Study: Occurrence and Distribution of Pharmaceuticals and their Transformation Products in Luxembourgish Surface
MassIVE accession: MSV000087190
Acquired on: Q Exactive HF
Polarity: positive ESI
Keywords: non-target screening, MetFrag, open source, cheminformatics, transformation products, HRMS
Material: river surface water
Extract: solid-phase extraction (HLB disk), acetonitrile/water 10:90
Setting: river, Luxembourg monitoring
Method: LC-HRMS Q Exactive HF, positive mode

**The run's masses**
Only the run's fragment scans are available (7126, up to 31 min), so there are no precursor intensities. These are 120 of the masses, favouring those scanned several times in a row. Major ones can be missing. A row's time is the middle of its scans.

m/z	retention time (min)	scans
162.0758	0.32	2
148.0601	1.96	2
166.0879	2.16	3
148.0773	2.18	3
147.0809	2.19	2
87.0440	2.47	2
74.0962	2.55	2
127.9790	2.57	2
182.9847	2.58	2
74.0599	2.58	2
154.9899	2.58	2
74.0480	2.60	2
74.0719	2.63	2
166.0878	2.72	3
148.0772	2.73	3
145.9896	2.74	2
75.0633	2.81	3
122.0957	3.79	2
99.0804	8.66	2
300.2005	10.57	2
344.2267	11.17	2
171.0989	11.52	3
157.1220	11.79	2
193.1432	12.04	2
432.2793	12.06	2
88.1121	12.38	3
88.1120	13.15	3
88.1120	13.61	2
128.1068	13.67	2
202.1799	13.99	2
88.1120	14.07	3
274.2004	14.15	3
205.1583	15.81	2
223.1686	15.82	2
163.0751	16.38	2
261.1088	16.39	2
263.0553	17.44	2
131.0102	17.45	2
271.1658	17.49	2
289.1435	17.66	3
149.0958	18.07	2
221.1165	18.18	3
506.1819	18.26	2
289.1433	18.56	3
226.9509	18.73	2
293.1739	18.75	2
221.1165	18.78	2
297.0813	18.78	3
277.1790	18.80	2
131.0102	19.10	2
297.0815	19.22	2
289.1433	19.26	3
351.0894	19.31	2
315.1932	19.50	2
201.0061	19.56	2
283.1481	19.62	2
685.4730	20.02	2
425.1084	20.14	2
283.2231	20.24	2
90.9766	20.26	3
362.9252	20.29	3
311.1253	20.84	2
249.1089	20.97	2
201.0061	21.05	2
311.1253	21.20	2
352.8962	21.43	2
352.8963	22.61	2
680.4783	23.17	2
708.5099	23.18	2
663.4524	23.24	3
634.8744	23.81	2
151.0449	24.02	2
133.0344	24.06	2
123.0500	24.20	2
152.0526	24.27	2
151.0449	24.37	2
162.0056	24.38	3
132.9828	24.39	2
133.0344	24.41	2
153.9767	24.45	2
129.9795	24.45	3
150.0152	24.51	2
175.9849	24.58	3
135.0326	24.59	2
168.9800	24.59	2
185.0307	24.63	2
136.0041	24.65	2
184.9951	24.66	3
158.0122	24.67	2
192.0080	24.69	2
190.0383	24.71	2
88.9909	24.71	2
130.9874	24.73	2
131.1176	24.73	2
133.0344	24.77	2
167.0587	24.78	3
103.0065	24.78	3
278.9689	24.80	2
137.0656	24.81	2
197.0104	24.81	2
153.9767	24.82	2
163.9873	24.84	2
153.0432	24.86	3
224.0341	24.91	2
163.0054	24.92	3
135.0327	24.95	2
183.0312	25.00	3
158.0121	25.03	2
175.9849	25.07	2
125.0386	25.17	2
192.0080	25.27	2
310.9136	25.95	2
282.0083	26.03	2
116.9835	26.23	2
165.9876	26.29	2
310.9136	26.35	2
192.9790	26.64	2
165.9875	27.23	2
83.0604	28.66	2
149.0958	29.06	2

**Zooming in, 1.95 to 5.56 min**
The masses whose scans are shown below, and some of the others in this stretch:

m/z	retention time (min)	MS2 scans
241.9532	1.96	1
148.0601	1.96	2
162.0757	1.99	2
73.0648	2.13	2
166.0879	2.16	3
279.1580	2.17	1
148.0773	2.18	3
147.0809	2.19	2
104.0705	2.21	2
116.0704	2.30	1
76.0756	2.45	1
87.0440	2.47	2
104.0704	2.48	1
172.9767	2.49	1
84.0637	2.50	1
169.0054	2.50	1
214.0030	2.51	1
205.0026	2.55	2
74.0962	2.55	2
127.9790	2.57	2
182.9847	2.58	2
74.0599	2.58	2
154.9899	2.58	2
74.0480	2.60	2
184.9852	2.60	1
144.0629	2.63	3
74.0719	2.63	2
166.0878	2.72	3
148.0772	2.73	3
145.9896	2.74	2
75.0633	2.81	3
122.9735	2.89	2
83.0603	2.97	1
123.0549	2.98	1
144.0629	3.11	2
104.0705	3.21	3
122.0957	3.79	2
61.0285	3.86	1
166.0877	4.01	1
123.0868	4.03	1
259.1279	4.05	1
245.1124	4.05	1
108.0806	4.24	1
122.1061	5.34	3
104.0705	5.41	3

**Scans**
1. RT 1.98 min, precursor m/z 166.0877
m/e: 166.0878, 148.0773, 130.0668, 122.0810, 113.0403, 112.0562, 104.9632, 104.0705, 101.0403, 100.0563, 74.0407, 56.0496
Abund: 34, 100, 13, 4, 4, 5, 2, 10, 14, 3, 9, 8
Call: Tentative composition C9H12NO2+. Another ion of the same compound would help confirm this.

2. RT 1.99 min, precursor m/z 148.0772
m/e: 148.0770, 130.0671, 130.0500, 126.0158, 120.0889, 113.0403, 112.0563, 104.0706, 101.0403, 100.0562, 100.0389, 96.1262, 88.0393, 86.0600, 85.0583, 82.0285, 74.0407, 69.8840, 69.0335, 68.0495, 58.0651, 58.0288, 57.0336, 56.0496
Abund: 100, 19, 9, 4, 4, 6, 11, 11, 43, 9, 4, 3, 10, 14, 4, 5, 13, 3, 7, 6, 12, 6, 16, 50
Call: Precursor loses H2O to 130.0671, H2O + NH3 to 113.0403, 2 H2O to 112.0563. Fragments with one fitting formula: 86.0600 C4H8NO+, 82.0285 C4H4NO+, 68.0495 C4H6N+, 58.0651 C3H8N+, 58.0288 C2H4NO+, 57.0336 C3H5O+, 56.0496 C3H6N+.

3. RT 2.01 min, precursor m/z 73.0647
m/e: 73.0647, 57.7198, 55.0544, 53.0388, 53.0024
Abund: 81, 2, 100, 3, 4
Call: Likely formula C4H8O ([M+H]+, ion C4H9O+). Estimated probability 0.95. Class: Organooxygen compounds.
Possible structures for C4H8O [M+H]+ (probability):
Butanone, CCC(C)=O (0.47)
2-methylpropanal, CC(C)C=O (0.11)
something else (0.42)
Peaks:
55.0544 C4H7+ (loss of H2O)
73.0647 precursor

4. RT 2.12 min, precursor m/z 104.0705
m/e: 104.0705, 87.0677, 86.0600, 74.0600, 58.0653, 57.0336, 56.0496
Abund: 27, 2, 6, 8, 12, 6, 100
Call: Likely formula C4H9NO2 ([M+H]+, ion C4H10NO2+). Estimated probability 0.89.
Peaks:
56.0496 C3H6N+ (loss of CH4O2)
57.0336 C3H5O+ (loss of CH5NO)
58.0653 C3H8N+ (loss of CH2O2)
74.0600 C3H8NO+ (loss of CH2O)
86.0600 C4H8NO+ (loss of H2O)
104.0705 precursor

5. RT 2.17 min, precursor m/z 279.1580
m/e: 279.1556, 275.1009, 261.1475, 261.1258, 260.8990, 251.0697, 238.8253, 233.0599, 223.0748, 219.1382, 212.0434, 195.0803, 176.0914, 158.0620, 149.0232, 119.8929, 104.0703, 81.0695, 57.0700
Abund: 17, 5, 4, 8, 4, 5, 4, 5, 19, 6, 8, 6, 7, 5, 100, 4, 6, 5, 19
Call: Likely formula C16H22O4 ([M+H]+, ion C16H23O4+). Estimated probability 0.87. Class: Benzene and substituted derivatives.
Peaks:
57.0700 C4H9+
81.0695 C6H9+ (loss of C10H14O4)
149.0232 C8H5O3+ (loss of C8H18O)
195.0803 C14H11O+
219.1382 C14H19O2+ (loss of C2H4O2)
261.1475 C16H21O3+ (loss of H2O)
279.1556 precursor

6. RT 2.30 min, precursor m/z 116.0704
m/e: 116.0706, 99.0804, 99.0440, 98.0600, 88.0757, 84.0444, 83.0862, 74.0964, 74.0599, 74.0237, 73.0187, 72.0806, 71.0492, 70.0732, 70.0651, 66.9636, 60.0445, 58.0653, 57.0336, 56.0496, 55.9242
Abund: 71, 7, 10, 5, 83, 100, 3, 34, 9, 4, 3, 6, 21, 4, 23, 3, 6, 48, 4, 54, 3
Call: Likely formula C5H9NO2 ([M+H]+, ion C5H10NO2+). Estimated probability 0.89.
Peaks:
56.0496 C3H6N+ (loss of C2H4O2)
58.0653 C3H8N+ (loss of C2H2O2)
60.0445 C2H6NO+ (loss of C3H4O)
70.0651 C4H8N+ (loss of CH2O2)
71.0492 C4H7O+ (loss of CH3NO)
72.0806 C4H10N+ (loss of CO2)
74.0237 C2H4NO2+ (loss of C3H6)
74.0599 C3H8NO+ (loss of C2H2O)
84.0444 C4H6NO+ (loss of CH4O)
88.0757 C4H10NO+ (loss of CO)
98.0600 C5H8NO+ (loss of H2O)
99.0440 C5H7O2+ (loss of NH3)
116.0706 precursor

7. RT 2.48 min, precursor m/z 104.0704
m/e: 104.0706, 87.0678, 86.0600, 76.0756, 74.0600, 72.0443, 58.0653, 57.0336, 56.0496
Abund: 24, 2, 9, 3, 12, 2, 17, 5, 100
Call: Likely formula C4H9NO2 ([M+H]+, ion C4H10NO2+). Estimated probability 0.89.
Peaks:
56.0496 C3H6N+ (loss of CH4O2)
57.0336 C3H5O+ (loss of CH5NO)
58.0653 C3H8N+ (loss of CH2O2)
74.0600 C3H8NO+ (loss of CH2O)
86.0600 C4H8NO+ (loss of H2O)
104.0706 precursor

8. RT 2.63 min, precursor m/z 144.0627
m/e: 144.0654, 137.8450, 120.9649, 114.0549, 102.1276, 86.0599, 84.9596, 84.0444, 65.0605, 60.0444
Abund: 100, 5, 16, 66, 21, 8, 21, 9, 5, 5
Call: Fragments with one fitting formula: 60.0444 C2H6NO+.

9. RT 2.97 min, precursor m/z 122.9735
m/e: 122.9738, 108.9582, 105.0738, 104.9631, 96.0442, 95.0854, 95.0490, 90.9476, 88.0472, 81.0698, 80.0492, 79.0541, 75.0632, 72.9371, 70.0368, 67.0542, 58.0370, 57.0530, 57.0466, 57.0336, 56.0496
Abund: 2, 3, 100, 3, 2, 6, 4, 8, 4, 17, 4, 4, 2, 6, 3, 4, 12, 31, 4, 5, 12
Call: Not annotated.

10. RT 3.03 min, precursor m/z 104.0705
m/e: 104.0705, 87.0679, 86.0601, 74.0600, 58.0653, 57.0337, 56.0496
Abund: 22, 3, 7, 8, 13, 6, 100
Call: Likely formula C4H9NO2 ([M+H]+, ion C4H10NO2+). Estimated probability 0.89.
Peaks:
56.0496 C3H6N+ (loss of CH4O2)
57.0337 C3H5O+ (loss of CH5NO)
58.0653 C3H8N+ (loss of CH2O2)
74.0600 C3H8NO+ (loss of CH2O)
86.0601 C4H8NO+ (loss of H2O)
104.0705 precursor

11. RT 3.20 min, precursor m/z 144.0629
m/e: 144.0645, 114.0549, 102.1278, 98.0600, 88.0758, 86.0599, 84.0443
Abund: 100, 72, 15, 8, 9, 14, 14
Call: Fragments with one fitting formula: 88.0758 C4H10NO+.

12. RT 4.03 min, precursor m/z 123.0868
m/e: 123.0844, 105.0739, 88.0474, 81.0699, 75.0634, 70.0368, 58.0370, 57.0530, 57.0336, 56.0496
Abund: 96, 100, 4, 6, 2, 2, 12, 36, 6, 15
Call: Unassigned.

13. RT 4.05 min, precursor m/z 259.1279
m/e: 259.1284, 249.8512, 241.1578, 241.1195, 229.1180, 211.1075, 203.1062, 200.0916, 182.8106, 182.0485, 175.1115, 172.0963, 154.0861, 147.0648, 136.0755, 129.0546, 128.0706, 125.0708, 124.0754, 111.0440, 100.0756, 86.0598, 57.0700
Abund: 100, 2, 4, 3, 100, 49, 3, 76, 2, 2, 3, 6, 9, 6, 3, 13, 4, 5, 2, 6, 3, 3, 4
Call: Tentative composition C11H19N2O5+. Estimated probability 0.83.
Peaks:
57.0700 C4H9+
111.0440 C6H7O2+ (loss of C5H12N2O3)
125.0708 C6H9N2O+ (loss of C5H10O4)
128.0706 C6H10NO2+ (loss of C5H9NO3)
129.0546 C6H9O3+ (loss of C5H10N2O2)
147.0648 C6H11O4+ (loss of C5H8N2O)
154.0861 C8H12NO2+ (loss of C3H7NO3)
172.0963 C8H14NO3+ (loss of C3H5NO2)
200.0916 C9H14NO4+ (loss of C2H5NO)
211.1075 C10H15N2O3+ (loss of CH4O2)
229.1180 C10H17N2O4+ (loss of CH2O)
259.1284 precursor

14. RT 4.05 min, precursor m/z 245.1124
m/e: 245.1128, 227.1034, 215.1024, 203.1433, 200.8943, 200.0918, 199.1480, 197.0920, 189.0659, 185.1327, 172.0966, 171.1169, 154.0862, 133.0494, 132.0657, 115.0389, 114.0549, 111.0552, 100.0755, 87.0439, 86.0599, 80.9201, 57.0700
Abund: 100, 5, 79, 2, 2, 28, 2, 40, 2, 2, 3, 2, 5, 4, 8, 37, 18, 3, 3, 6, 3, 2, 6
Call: Precursor loses CH2O to 215.1024, CH3NO to 200.0918. Candidate ion formulas, none certain: C10H17N2O5+, score 0.87. Top candidate: [M+H]+ of C10H16N2O5. If C10H17N2O5+: fragments: 227.1034 C10H15N2O4+, 215.1024 C9H15N2O4+, 200.0918 C9H14NO4+, 197.0920 C9H13N2O3+, 154.0862 C8H12NO2+, 133.0494 C5H9O4+, 132.0657 C5H10NO3+, 115.0389 C5H7O3+, 114.0549 C5H8NO2+, 87.0439 C4H7O2+, 57.0700 C4H9+.

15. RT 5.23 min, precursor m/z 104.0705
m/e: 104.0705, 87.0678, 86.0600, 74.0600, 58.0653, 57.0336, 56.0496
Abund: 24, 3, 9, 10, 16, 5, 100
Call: Likely formula C4H9NO2 ([M+H]+, ion C4H10NO2+). Estimated probability 0.89.
Peaks:
56.0496 C3H6N+ (loss of CH4O2)
57.0336 C3H5O+ (loss of CH5NO)
58.0653 C3H8N+ (loss of CH2O2)
74.0600 C3H8NO+ (loss of CH2O)
86.0600 C4H8NO+ (loss of H2O)
104.0705 precursor

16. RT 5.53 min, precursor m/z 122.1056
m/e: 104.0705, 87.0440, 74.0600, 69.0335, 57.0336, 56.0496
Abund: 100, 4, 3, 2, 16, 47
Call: No annotation.

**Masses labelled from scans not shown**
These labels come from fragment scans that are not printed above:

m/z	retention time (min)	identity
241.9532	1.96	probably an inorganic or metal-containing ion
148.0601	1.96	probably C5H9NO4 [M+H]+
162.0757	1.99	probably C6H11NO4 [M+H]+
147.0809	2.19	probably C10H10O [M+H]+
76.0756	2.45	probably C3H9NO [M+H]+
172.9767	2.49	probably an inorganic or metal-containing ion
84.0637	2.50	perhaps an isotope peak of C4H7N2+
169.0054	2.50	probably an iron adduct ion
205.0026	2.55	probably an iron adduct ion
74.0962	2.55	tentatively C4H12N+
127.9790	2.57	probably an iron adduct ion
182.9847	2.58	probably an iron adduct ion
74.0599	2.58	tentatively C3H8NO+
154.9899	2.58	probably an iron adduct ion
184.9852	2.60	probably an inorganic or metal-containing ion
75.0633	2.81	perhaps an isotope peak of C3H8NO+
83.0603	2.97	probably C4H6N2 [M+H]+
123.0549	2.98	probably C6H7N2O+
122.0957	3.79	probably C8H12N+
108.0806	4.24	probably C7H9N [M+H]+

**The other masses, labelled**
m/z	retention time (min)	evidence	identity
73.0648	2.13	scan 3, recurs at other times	probably C4H8O [M+H]+ (perhaps background, or a peak's tail)
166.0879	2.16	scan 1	tentatively C9H12NO2+
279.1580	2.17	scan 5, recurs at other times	probably C16H22O4 [M+H]+ (perhaps background, or a peak's tail)
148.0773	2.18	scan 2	unlabelled
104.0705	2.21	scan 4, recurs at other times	probably C4H9NO2 [M+H]+ (perhaps background, or a peak's tail)
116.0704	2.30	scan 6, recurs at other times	probably C5H9NO2 [M+H]+ (perhaps background, or a peak's tail)
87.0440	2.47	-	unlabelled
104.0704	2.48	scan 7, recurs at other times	probably C4H9NO2 [M+H]+ (perhaps background, or a peak's tail)
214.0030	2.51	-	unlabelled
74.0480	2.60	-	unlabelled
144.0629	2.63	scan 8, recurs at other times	unlabelled (perhaps background, or a peak's tail)
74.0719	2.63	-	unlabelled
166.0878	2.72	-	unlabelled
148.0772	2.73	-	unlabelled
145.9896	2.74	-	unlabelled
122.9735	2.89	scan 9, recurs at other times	unlabelled (perhaps background, or a peak's tail)
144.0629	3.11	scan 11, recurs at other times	unlabelled (perhaps background, or a peak's tail)
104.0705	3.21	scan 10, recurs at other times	probably C4H9NO2 [M+H]+ (perhaps background, or a peak's tail)
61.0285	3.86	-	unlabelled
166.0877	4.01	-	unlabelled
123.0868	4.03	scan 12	unlabelled
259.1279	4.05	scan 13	tentatively C11H19N2O5+
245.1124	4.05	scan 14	unlabelled
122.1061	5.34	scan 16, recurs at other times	unlabelled (perhaps background, or a peak's tail)
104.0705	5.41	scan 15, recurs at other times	probably C4H9NO2 [M+H]+ (perhaps background, or a peak's tail)